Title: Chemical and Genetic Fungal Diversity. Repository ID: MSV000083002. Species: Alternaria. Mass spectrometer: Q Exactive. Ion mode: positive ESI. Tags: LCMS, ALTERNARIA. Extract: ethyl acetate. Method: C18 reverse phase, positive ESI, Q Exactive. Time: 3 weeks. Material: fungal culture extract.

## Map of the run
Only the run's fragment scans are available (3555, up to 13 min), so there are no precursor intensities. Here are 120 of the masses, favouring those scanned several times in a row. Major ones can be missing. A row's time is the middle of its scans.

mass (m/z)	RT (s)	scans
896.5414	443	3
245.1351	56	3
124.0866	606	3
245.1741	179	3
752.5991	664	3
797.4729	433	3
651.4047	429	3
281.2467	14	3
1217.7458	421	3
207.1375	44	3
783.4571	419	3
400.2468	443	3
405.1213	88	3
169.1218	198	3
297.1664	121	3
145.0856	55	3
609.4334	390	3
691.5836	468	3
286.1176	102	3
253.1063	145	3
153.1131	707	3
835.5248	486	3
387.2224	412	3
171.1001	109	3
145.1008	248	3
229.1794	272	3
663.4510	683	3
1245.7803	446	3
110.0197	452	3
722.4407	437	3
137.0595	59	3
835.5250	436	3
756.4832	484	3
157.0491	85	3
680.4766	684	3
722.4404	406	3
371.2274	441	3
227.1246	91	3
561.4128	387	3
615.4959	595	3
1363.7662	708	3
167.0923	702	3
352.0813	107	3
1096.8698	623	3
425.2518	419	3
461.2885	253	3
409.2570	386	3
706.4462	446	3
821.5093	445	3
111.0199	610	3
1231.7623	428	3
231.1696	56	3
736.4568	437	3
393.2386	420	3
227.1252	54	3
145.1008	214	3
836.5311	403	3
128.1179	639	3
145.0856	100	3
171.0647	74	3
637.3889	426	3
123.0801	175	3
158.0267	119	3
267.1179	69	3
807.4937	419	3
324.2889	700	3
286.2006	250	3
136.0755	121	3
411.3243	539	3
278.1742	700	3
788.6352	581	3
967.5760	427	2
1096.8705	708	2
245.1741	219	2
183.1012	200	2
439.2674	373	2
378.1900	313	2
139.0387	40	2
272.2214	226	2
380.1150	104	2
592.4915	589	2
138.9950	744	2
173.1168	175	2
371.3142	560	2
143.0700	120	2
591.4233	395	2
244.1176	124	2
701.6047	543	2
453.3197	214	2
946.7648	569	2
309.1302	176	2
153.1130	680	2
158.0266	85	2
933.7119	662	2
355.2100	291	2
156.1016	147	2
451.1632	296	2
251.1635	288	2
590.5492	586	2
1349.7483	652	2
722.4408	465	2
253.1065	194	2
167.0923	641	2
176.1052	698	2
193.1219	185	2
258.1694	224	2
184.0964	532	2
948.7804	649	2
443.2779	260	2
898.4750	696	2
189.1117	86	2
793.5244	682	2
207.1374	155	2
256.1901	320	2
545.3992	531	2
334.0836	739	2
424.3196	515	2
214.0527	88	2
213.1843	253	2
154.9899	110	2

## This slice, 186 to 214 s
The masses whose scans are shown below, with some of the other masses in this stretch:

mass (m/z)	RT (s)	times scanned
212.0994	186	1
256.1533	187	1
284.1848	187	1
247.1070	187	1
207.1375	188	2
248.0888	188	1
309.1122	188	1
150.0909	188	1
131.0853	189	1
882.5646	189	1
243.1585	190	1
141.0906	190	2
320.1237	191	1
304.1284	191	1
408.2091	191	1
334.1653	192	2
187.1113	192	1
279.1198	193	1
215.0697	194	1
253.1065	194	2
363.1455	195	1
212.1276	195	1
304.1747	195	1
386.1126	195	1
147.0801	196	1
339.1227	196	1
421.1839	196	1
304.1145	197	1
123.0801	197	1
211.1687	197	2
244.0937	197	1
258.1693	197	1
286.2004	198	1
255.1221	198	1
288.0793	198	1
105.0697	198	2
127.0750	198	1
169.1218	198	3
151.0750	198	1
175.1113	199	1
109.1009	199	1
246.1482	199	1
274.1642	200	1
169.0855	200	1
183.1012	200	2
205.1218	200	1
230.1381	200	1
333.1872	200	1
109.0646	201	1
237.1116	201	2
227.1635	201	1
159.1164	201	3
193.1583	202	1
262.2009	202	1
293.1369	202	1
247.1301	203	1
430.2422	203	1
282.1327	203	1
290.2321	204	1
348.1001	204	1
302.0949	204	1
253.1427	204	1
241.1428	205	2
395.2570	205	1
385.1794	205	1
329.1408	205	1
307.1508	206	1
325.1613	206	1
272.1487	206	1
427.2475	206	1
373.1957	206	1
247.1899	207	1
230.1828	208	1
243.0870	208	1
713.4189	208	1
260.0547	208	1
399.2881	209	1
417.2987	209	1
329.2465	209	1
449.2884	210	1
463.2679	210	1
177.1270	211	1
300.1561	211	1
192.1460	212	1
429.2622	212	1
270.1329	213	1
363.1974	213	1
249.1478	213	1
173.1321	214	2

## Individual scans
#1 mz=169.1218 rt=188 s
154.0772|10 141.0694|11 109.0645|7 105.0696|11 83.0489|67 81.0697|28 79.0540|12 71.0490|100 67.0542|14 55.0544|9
Ion C10H17O2+, likely [M+H]+ of C10H16O2; structure open.
Peak formulas, by exact mass:
- 55.0544 = C4H7+
- 67.0542 = C5H7+
- 71.0490 = C4H7O+ loss of C6H10O
- 79.0540 = C6H7+ loss of C4H10O2
- 81.0697 = C6H9+ loss of C4H8O2
- 83.0489 = C5H7O+ loss of C5H10O
- 105.0696 = C8H9+
- 109.0645 = C7H9O+ loss of C3H8O

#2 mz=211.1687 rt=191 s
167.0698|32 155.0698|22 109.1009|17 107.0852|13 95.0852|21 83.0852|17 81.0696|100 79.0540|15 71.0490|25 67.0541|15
Ion C13H23O2+, likely [M+H]+ of C13H22O2; structure open.
Peak formulas, by exact mass:
- 67.0541 = C5H7+
- 71.0490 = C4H7O+
- 79.0540 = C6H7+
- 81.0696 = C6H9+
- 83.0852 = C6H11+
- 95.0852 = C7H11+
- 107.0852 = C8H11+
- 109.1009 = C8H13+

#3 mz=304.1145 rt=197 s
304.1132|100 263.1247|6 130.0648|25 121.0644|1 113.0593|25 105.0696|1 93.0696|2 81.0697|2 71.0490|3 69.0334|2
Ion C14H19NNaO5+, likely [M+Na]+ of C14H19NO5; structure open. A better scan would help confirm this.
Peak formulas, by exact mass:
- 69.0334 = C4H5O+
- 71.0490 = C4H7O+
- 81.0697 = C6H9+
- 93.0696 = C7H9+
- 105.0696 = C8H9+
- 113.0593 = C6H9O2+
- 121.0644 = C8H9O+
- 130.0648 = C9H8N+
- 304.1132 = C14H19NNaO5+ precursor

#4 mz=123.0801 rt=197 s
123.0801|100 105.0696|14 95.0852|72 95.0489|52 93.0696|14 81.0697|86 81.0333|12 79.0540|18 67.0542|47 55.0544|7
Composition C8H11O+; not identified further.
Peak formulas, by exact mass:
- 55.0544 = C4H7+ loss of C4H4O
- 67.0542 = C5H7+ loss of C3H4O
- 79.0540 = C6H7+ loss of C2H4O
- 81.0333 = C5H5O+ loss of C3H6
- 81.0697 = C6H9+ loss of C2H2O
- 93.0696 = C7H9+ loss of CH2O
- 95.0489 = C6H7O+ loss of C2H4
- 95.0852 = C7H11+ loss of CO
- 105.0696 = C8H9+ loss of H2O
- 123.0801 = C8H11O+ precursor

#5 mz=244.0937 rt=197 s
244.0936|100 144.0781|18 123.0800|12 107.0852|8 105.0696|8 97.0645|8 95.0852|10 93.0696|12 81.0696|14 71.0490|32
Ion C12H15NNaO3+, likely [M+Na]+ of C12H15NO3; structure open. This ion alone may not settle the call.
Peak formulas, by exact mass:
- 71.0490 = C4H7O+
- 81.0696 = C6H9+
- 93.0696 = C7H9+
- 95.0852 = C7H11+
- 97.0645 = C6H9O+
- 105.0696 = C8H9+
- 107.0852 = C8H11+
- 123.0800 = C8H11O+
- 144.0781 = C8H11NNa+
- 244.0936 = C12H15NNaO3+ precursor

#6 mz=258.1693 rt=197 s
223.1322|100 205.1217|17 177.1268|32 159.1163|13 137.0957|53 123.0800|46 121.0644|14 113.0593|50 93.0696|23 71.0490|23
Ion C13H24NO4+, likely [M+NH4]+ of C13H20O4; structure open.
Peak formulas, by exact mass:
- 71.0490 = C4H7O+
- 93.0696 = C7H9+
- 113.0593 = C6H9O2+
- 121.0644 = C8H9O+
- 123.0800 = C8H11O+
- 137.0957 = C9H13O+
- 159.1163 = C12H15+
- 177.1268 = C12H17O+
- 205.1217 = C13H17O2+ loss of 2 H2O + NH3
- 223.1322 = C13H19O3+ loss of H2O + NH3

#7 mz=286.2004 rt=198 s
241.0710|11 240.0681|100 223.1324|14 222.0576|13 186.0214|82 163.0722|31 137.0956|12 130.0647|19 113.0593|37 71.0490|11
Ion C15H28NO4+, likely [M+NH4]+ of C15H24O4; structure open.

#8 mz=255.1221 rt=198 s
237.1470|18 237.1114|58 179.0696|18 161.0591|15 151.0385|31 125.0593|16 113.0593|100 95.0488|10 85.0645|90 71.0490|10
Ion C13H19O5+, likely [M+H]+ of C13H18O5; structure open. Likely class: Organooxygen compounds.
Peak formulas, by exact mass:
- 71.0490 = C4H7O+
- 85.0645 = C5H9O+
- 95.0488 = C6H7O+
- 113.0593 = C6H9O2+
- 125.0593 = C7H9O2+
- 151.0385 = C8H7O3+
- 161.0591 = C10H9O2+
- 179.0696 = C10H11O3+ loss of C3H8O2
- 237.1114 = C13H17O4+ loss of H2O
Ranked candidates for C13H18O5 [M+H]+:
- 1-(2,4-dihydroxy-5-methylphenyl)-4,5-dihydroxyhexan-1-one, Cc1cc(C(=O)CCC(O)C(C)O)c(O)cc1O: 0.42
- COc1ccc(C(=O)CCC(O)C(C)O)c(O)c1 (in silico): 0.03
- Cc1cc(C(=O)CCCC(O)CO)c(O)cc1O (in silico): 0.03
- other: 0.52

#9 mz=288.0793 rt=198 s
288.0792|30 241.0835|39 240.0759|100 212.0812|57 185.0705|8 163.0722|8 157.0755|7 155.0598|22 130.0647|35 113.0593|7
Ion C14H14N3O2S+, likely [M+H]+ of C14H13N3O2S; structure open.
Peak formulas, by exact mass:
- 113.0593 = C6H9O2+
- 130.0647 = C9H8N+
- 155.0598 = C10H7N2+
- 157.0755 = C10H9N2+
- 185.0705 = C11H9N2O+
- 212.0812 = C12H10N3O+ loss of C2H4OS
- 240.0759 = C13H10N3O2+ loss of CH4S
- 241.0835 = C13H11N3O2+•
- 288.0792 = C14H14N3O2S+ precursor

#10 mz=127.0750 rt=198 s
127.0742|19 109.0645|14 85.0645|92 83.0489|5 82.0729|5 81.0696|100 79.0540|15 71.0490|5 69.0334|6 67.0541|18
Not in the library, but it fragments like Benzyl alcohol (OCc1ccccc1) offset by +18.0106 = +H2O. Ion formula C7H11O2+. Suggests water added: a hydrated form, or a less dehydrated ion of the same compound. The formula is firmer than the structure.
Peak formulas, by exact mass:
- 67.0541 = C5H7+ loss of C2H4O2
- 71.0490 = C4H7O+ loss of C3H4O
- 79.0540 = C6H7+ loss of CH4O2
- 81.0696 = C6H9+ loss of CH2O2
- 83.0489 = C5H7O+ loss of C2H4O
- 85.0645 = C5H9O+ loss of C2H2O
- 109.0645 = C7H9O+ loss of H2O
- 127.0742 = C7H11O2+ precursor

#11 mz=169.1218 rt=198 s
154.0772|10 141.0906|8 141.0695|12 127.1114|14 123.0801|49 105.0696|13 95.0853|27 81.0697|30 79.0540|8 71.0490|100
Composition C10H17O2+; not identified further.
Peak formulas, by exact mass:
- 71.0490 = C4H7O+ loss of C6H10O
- 79.0540 = C6H7+ loss of C4H10O2
- 81.0697 = C6H9+ loss of C4H8O2
- 95.0853 = C7H11+ loss of C3H6O2
- 105.0696 = C8H9+
- 123.0801 = C8H11O+ loss of C2H6O
- 127.1114 = C8H15O+ loss of C2H2O
- 141.0906 = C8H13O2+ loss of C2H4

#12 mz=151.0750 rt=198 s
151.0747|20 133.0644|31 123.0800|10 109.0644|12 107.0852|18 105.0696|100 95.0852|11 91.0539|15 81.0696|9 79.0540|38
Composition C9H11O2+; not identified further.
Peak formulas, by exact mass:
- 79.0540 = C6H7+ loss of C3H4O2
- 81.0696 = C6H9+ loss of C3H2O2
- 91.0539 = C7H7+ loss of C2H4O2
- 95.0852 = C7H11+ loss of C2O2
- 105.0696 = C8H9+ loss of CH2O2
- 107.0852 = C8H11+ loss of CO2
- 109.0644 = C7H9O+ loss of C2H2O
- 123.0800 = C8H11O+ loss of CO
- 133.0644 = C9H9O+ loss of H2O
- 151.0747 = C9H11O2+ precursor

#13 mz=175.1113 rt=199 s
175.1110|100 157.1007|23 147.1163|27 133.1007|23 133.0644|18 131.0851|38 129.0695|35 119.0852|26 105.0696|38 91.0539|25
Composition C12H15O+; not identified further.
Peak formulas, by exact mass:
- 91.0539 = C7H7+ loss of C5H8O
- 105.0696 = C8H9+ loss of C4H6O
- 119.0852 = C9H11+ loss of C3H4O
- 129.0695 = C10H9+ loss of C2H6O
- 131.0851 = C10H11+ loss of C2H4O
- 133.0644 = C9H9O+ loss of C3H6
- 133.1007 = C10H13+ loss of C2H2O
- 147.1163 = C11H15+ loss of CO
- 157.1007 = C12H13+ loss of H2O
- 175.1110 = C12H15O+ precursor

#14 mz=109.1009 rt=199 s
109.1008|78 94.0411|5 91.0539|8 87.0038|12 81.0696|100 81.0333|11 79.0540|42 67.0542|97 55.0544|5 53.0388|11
Composition C8H13+; not identified further.
Peak formulas, by exact mass:
- 53.0388 = C4H5+ loss of C4H8
- 55.0544 = C4H7+ loss of C4H6
- 67.0542 = C5H7+ loss of C3H6
- 79.0540 = C6H7+ loss of C2H6
- 81.0696 = C6H9+ loss of C2H4
- 109.1008 = C8H13+ precursor

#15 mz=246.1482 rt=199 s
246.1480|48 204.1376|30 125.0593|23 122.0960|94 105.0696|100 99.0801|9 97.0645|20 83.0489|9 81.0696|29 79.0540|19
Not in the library, but it fragments like FA 9:2;O amide of phenethylamine offset by -28.0313 = -C2H4. Formula C15H19NO2, [M+H]+. The scaffold is a hypothesis.
Peak formulas, by exact mass:
- 79.0540 = C6H7+
- 81.0696 = C6H9+
- 83.0489 = C5H7O+
- 97.0645 = C6H9O+
- 105.0696 = C8H9+
- 122.0960 = C8H12N+
- 125.0593 = C7H9O2+
- 246.1480 = C15H20NO2+ precursor

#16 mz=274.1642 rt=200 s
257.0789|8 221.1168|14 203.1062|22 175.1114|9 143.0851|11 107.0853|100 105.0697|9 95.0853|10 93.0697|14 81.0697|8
Ion C13H24NO5+, likely [M+NH4]+ of C13H20O5; structure open.
Peak formulas, by exact mass:
- 81.0697 = C6H9+
- 93.0697 = C7H9+
- 95.0853 = C7H11+
- 105.0697 = C8H9+
- 107.0853 = C8H11+
- 143.0851 = C11H11+
- 175.1114 = C12H15O+
- 203.1062 = C13H15O2+
- 221.1168 = C13H17O3+ loss of 2 H2O + NH3

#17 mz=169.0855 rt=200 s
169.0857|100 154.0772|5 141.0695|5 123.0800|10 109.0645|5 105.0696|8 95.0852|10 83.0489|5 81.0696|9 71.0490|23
Ion C9H13O3+, likely [M+H]+ of C9H12O3; structure open.
Peak formulas, by exact mass:
- 71.0490 = C4H7O+ loss of C5H6O2
- 81.0696 = C6H9+ loss of C3H4O3
- 83.0489 = C5H7O+ loss of C4H6O2
- 95.0852 = C7H11+ loss of C2H2O3
- 105.0696 = C8H9+ loss of CH2O2 + H2O
- 109.0645 = C7H9O+ loss of C2H4O2
- 123.0800 = C8H11O+ loss of CH2O2
- 169.0857 = C9H13O3+ precursor

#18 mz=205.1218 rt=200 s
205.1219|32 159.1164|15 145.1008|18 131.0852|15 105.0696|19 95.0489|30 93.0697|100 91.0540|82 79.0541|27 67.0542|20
Composition C13H17O2+; not identified further.
Peak formulas, by exact mass:
- 67.0542 = C5H7+
- 79.0541 = C6H7+
- 91.0540 = C7H7+
- 93.0697 = C7H9+
- 95.0489 = C6H7O+
- 105.0696 = C8H9+
- 131.0852 = C10H11+ loss of C3H6O2
- 145.1008 = C11H13+ loss of C2H4O2
- 159.1164 = C12H15+ loss of CH2O2
- 205.1219 = C13H17O2+ precursor

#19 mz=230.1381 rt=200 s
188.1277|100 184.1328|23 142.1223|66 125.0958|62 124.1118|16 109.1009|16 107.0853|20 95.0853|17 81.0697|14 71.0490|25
Ion C11H20NO4+, likely [M+H]+ of C11H19NO4; structure open. Likely class: Carboxylic acids and derivatives.
Peak formulas, by exact mass:
- 71.0490 = C4H7O+
- 81.0697 = C6H9+
- 95.0853 = C7H11+
- 107.0853 = C8H11+
- 109.1009 = C8H13+
- 124.1118 = C8H14N+
- 125.0958 = C8H13O+
- 142.1223 = C8H16NO+ loss of C3H4O3
- 184.1328 = C10H18NO2+ loss of CH2O2
- 188.1277 = C9H18NO3+ loss of C2H2O

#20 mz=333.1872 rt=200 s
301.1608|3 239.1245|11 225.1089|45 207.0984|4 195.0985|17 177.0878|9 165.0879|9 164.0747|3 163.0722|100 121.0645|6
Ion C12H25N6O5+, likely [M+H]+ of C12H24N6O5; structure open.
Peak formulas, by exact mass:
- 121.0645 = C8H9O+
- 163.0722 = C6H7N6+
- 165.0879 = C6H9N6+
- 177.0878 = C7H9N6+
- 239.1245 = C9H15N6O2+
Ranked candidates for C12H24N6O5 [M+H]+:
- COCN(COC)c1nc(NCO)nc(N(COC)COC)n1: 0.47
- COCNc1nc(N(CO)COC)nc(N(COC)COC)n1: 0.30
- other: 0.23

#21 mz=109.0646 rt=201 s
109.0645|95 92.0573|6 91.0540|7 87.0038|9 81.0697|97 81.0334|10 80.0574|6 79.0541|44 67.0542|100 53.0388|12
Composition C7H9O+; not identified further.
Peak formulas, by exact mass:
- 53.0388 = C4H5+ loss of C3H4O
- 67.0542 = C5H7+ loss of C2H2O
- 79.0541 = C6H7+ loss of CH2O
- 81.0334 = C5H5O+ loss of C2H4
- 81.0697 = C6H9+ loss of CO
- 91.0540 = C7H7+ loss of H2O
- 109.0645 = C7H9O+ precursor

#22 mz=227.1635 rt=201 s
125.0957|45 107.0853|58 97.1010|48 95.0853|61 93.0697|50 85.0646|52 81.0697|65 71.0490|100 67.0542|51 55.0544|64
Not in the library, but it fragments like FA 18:3;O offset by -68.0626 = -C5H8. Ion C13H23O3+, neutral C13H22O3. The formula is firmer than the structure.
Peak formulas, by exact mass:
- 55.0544 = C4H7+
- 67.0542 = C5H7+
- 71.0490 = C4H7O+
- 81.0697 = C6H9+
- 85.0646 = C5H9O+
- 93.0697 = C7H9+
- 95.0853 = C7H11+
- 97.1010 = C7H13+
- 107.0853 = C8H11+
- 125.0957 = C8H13O+

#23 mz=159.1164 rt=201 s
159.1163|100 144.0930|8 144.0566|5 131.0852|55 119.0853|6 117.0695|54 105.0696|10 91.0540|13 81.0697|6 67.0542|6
Composition C12H15+; not identified further.
Peak formulas, by exact mass:
- 67.0542 = C5H7+ loss of C7H8
- 81.0697 = C6H9+ loss of C6H6
- 91.0540 = C7H7+ loss of C5H8
- 105.0696 = C8H9+ loss of C4H6
- 117.0695 = C9H9+ loss of C3H6
- 119.0853 = C9H11+ loss of C3H4
- 131.0852 = C10H11+ loss of C2H4
- 144.0930 = C11H12+•
- 159.1163 = C12H15+ precursor

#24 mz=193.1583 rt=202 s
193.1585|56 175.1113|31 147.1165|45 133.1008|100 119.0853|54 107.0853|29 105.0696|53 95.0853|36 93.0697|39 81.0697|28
Composition C13H21O+; not identified further.
Peak formulas, by exact mass:
- 81.0697 = C6H9+
- 93.0697 = C7H9+
- 95.0853 = C7H11+ loss of C6H10O
- 105.0696 = C8H9+ loss of C5H12O
- 107.0853 = C8H11+ loss of C5H10O
- 119.0853 = C9H11+ loss of C4H10O
- 133.1008 = C10H13+ loss of C3H8O
- 147.1165 = C11H15+ loss of C2H6O
- 193.1585 = C13H21O+ precursor

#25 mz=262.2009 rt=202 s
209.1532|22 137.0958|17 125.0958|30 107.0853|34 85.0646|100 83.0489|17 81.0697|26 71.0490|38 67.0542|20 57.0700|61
Ion C13H28NO4+, likely [M+NH4]+ of C13H24O4; structure open.
Peak formulas, by exact mass:
- 57.0700 = C4H9+
- 67.0542 = C5H7+
- 71.0490 = C4H7O+
- 81.0697 = C6H9+
- 83.0489 = C5H7O+
- 85.0646 = C5H9O+
- 107.0853 = C8H11+
- 125.0958 = C8H13O+
- 137.0958 = C9H13O+
- 209.1532 = C13H21O2+ loss of 2 H2O + NH3

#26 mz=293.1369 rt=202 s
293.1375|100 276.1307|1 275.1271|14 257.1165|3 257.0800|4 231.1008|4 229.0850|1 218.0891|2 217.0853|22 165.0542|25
Tentative composition C16H21O5+. This ion alone may not settle the call.
Peak formulas, by exact mass:
- 165.0542 = C9H9O3+
- 217.0853 = C13H13O3+ loss of C3H8O2
- 229.0850 = C14H13O3+
- 231.1008 = C14H15O3+ loss of C2H6O2
- 257.1165 = C16H17O3+ loss of 2 H2O
- 275.1271 = C16H19O4+ loss of H2O
- 293.1375 = C16H21O5+ precursor

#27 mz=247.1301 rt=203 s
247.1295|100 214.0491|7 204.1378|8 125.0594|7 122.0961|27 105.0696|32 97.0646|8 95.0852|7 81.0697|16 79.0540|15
Tentative composition C13H20NaO3+. This ion alone may not settle the call.
Peak formulas, by exact mass:
- 79.0540 = C6H7+
- 81.0697 = C6H9+
- 95.0852 = C7H11+
- 97.0646 = C6H9O+
- 105.0696 = C8H9+
- 125.0594 = C7H9O2+
- 247.1295 = C13H20NaO3+ precursor

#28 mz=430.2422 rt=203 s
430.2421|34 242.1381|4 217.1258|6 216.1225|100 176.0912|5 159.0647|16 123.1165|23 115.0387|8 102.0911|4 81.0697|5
[M+H]+ of C21H35NO8, probably COC(=O)CCC(=O)OCCN1C(C)(C)CC(OC(=O)CCC(=O)OC)CC1(C)C. Likely class: Carboxylic acids and derivatives.
Peak formulas, by exact mass:
- 81.0697 = C6H9+
- 102.0911 = C5H12NO+
- 115.0387 = C5H7O3+ from *C(=O)CCC(=O)OC
- 123.1165 = C9H15+
- 159.0647 = C7H11O4+ from *CCOC(=O)CCC(=O)OC
- 176.0912 = C7H14NO4+
- 216.1225 = C10H18NO4+
- 242.1381 = C12H20NO4+
- 430.2421 = C21H36NO8+ precursor
Ranked candidates for C21H35NO8 [M+H]+:
- COC(=O)CCC(=O)OCCN1C(C)(C)CC(OC(=O)CCC(=O)OC)CC1(C)C: 0.78
- other: 0.22

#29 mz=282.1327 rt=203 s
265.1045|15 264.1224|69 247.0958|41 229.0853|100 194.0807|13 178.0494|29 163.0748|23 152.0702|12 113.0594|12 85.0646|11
Composition C14H20NO5+; not identified further.
Peak formulas, by exact mass:
- 85.0646 = C5H9O+
- 113.0594 = C6H9O2+
- 152.0702 = C8H10NO2+
- 163.0748 = C10H11O2+
- 178.0494 = C9H8NO3+
- 194.0807 = C10H12NO3+ loss of C4H8O2
- 229.0853 = C14H13O3+ loss of 2 H2O + NH3
- 247.0958 = C14H15O4+ loss of H2O + NH3
- 264.1224 = C14H18NO4+ loss of H2O

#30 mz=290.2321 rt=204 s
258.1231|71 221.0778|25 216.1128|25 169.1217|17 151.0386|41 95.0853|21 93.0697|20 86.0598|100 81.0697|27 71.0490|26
Tentative composition C15H32NO4+. This ion alone may not settle the call.
Peak formulas, by exact mass:
- 71.0490 = C4H7O+
- 81.0697 = C6H9+
- 93.0697 = C7H9+
- 95.0853 = C7H11+

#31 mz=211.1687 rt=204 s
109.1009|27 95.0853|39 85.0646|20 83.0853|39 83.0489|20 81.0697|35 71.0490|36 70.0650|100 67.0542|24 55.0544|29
Low-mass fragments fit 109.1009 C8H13+, 95.0853 C7H11+, 85.0646 C5H9O+, 83.0853 C6H11+, 83.0489 C5H7O+, 81.0697 C6H9+, 71.0490 C4H7O+, 67.0542 C5H7+, 55.0544 C4H7+. No formula scored well. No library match.

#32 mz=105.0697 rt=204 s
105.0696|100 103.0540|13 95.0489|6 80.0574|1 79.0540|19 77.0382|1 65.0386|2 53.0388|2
Composition C8H9+; not identified further.
Peak formulas, by exact mass:
- 53.0388 = C4H5+ loss of C4H4
- 65.0386 = C5H5+ loss of C3H4
- 79.0540 = C6H7+ loss of C2H2
- 105.0696 = C8H9+ precursor

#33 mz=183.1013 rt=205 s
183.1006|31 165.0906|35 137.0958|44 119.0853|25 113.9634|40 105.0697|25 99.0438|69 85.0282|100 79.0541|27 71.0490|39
Composition C10H15O3+; not identified further.
Peak formulas, by exact mass:
- 71.0490 = C4H7O+
- 79.0541 = C6H7+
- 85.0282 = C4H5O2+ loss of C6H10O
- 99.0438 = C5H7O2+ loss of C5H8O
- 105.0697 = C8H9+ loss of C2H6O3
- 119.0853 = C9H11+ loss of CH2O2 + H2O
- 137.0958 = C9H13O+ loss of CH2O2
- 165.0906 = C10H13O2+ loss of H2O
- 183.1006 = C10H15O3+ precursor

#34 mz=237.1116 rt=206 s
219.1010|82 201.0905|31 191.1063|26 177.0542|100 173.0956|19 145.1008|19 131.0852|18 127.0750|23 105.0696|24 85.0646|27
Composition C13H17O4+; not identified further.
Peak formulas, by exact mass:
- 85.0646 = C5H9O+
- 105.0696 = C8H9+
- 127.0750 = C7H11O2+
- 131.0852 = C10H11+
- 145.1008 = C11H13+ loss of C2H4O4
- 173.0956 = C12H13O+ loss of CH2O2 + H2O
- 177.0542 = C10H9O3+ loss of C3H8O
- 191.1063 = C12H15O2+ loss of CH2O2
- 201.0905 = C13H13O2+ loss of 2 H2O
- 219.1010 = C13H15O3+ loss of H2O

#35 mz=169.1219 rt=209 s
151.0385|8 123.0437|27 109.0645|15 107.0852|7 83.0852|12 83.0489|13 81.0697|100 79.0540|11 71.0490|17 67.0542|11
Ion C10H17O2+, likely [M+H]+ of C10H16O2; structure open.
Peak formulas, by exact mass:
- 67.0542 = C5H7+
- 71.0490 = C4H7O+ loss of C6H10O
- 79.0540 = C6H7+ loss of C4H10O2
- 81.0697 = C6H9+ loss of C4H8O2
- 83.0489 = C5H7O+ loss of C5H10O
- 83.0852 = C6H11+ loss of C4H6O2
- 107.0852 = C8H11+ loss of C2H6O2
- 109.0645 = C7H9O+ loss of C3H8O

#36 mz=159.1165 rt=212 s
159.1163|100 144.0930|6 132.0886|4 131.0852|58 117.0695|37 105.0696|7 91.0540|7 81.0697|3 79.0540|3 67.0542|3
Composition C12H15+; not identified further.
Peak formulas, by exact mass:
- 67.0542 = C5H7+ loss of C7H8
- 79.0540 = C6H7+ loss of C6H8
- 81.0697 = C6H9+ loss of C6H6
- 91.0540 = C7H7+ loss of C5H8
- 105.0696 = C8H9+ loss of C4H6
- 117.0695 = C9H9+ loss of C3H6
- 131.0852 = C10H11+ loss of C2H4
- 144.0930 = C11H12+•
- 159.1163 = C12H15+ precursor

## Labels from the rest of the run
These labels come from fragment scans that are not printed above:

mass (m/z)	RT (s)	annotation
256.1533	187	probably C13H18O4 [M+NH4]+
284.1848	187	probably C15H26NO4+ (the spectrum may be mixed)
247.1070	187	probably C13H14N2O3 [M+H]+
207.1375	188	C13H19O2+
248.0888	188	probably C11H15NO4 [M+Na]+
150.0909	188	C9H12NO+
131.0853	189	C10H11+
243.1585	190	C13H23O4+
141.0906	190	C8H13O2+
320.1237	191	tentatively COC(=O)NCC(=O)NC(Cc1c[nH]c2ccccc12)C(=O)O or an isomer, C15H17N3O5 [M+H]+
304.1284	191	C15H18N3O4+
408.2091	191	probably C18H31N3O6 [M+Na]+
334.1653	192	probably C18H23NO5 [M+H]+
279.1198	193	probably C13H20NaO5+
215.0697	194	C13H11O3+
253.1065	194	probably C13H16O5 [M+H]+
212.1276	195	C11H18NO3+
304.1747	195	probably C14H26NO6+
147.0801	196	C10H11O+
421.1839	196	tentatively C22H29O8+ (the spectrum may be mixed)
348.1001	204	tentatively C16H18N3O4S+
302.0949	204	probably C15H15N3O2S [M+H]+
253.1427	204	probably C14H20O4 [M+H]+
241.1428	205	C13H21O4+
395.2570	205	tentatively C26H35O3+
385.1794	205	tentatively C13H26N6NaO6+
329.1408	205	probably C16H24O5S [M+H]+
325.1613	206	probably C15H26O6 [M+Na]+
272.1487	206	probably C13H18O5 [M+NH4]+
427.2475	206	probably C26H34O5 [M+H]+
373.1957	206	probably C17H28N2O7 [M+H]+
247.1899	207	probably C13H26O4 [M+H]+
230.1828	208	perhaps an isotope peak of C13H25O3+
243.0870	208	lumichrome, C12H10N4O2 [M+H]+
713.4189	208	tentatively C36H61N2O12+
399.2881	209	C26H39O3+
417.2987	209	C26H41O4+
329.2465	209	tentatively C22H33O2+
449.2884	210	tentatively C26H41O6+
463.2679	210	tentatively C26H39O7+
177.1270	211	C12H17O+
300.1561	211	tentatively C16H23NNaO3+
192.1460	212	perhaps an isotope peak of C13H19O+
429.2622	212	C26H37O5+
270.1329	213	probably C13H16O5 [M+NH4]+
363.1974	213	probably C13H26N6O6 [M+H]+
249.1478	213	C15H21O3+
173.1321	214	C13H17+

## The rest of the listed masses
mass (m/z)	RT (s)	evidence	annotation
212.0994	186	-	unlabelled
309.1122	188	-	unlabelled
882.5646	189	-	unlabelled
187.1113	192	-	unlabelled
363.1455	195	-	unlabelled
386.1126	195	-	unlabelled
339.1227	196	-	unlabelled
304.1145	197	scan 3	probably C14H19NO5 [M+Na]+
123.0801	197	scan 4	C8H11O+
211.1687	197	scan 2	probably C13H22O2 [M+H]+
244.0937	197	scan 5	probably C12H15NO3 [M+Na]+
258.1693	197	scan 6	probably C13H20O4 [M+NH4]+
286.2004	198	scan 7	probably C15H24O4 [M+NH4]+
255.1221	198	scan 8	probably C13H18O5 [M+H]+
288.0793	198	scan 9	probably C14H13N3O2S [M+H]+
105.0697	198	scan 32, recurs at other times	C8H9+ (perhaps background, or a peak's tail)
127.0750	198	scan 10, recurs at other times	C7H11O2+ (perhaps background, or a peak's tail)
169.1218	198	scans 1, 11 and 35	probably C10H16O2 [M+H]+
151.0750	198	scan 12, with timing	probably [M+H-H2O]+ of the molecule that gives 169.0855 (C9H12O3)
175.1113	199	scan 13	C12H15O+
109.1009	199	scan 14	C8H13+
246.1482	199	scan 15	probably C15H19NO2 [M+H]+
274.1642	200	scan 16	probably C13H20O5 [M+NH4]+
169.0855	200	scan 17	probably C9H12O3 [M+H]+
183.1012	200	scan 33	C10H15O3+
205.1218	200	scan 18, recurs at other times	C13H17O2+ (perhaps background, or a peak's tail)
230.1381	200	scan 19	probably C11H19NO4 [M+H]+
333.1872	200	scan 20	probably C12H24N6O5 [M+H]+
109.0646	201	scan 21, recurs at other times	C7H9O+ (perhaps background, or a peak's tail)
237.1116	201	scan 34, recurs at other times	C13H17O4+ (perhaps background, or a peak's tail)
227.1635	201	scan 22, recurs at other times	C13H23O3+ (perhaps background, or a peak's tail)
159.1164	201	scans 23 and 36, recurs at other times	C12H15+ (perhaps background, or a peak's tail)
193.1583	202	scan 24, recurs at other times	C13H21O+ (perhaps background, or a peak's tail)
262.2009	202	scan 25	probably C13H24O4 [M+NH4]+
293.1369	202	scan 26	tentatively C16H21O5+
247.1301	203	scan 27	tentatively C13H20NaO3+
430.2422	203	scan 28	likely COC(=O)CCC(=O)OCCN1C(C)(C)CC(OC(=O)CCC(=O)OC)CC1(C)C, C21H35NO8 [M+H]+, usually a lab contaminant
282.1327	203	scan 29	C14H20NO5+
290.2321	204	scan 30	tentatively C15H32NO4+
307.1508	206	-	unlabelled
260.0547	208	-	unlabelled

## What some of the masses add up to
- At 200 s, 2 masses probably come from one molecule, C9H12O3: 169.0855 [M+H]+ and 151.0750 [M+H-H2O]+.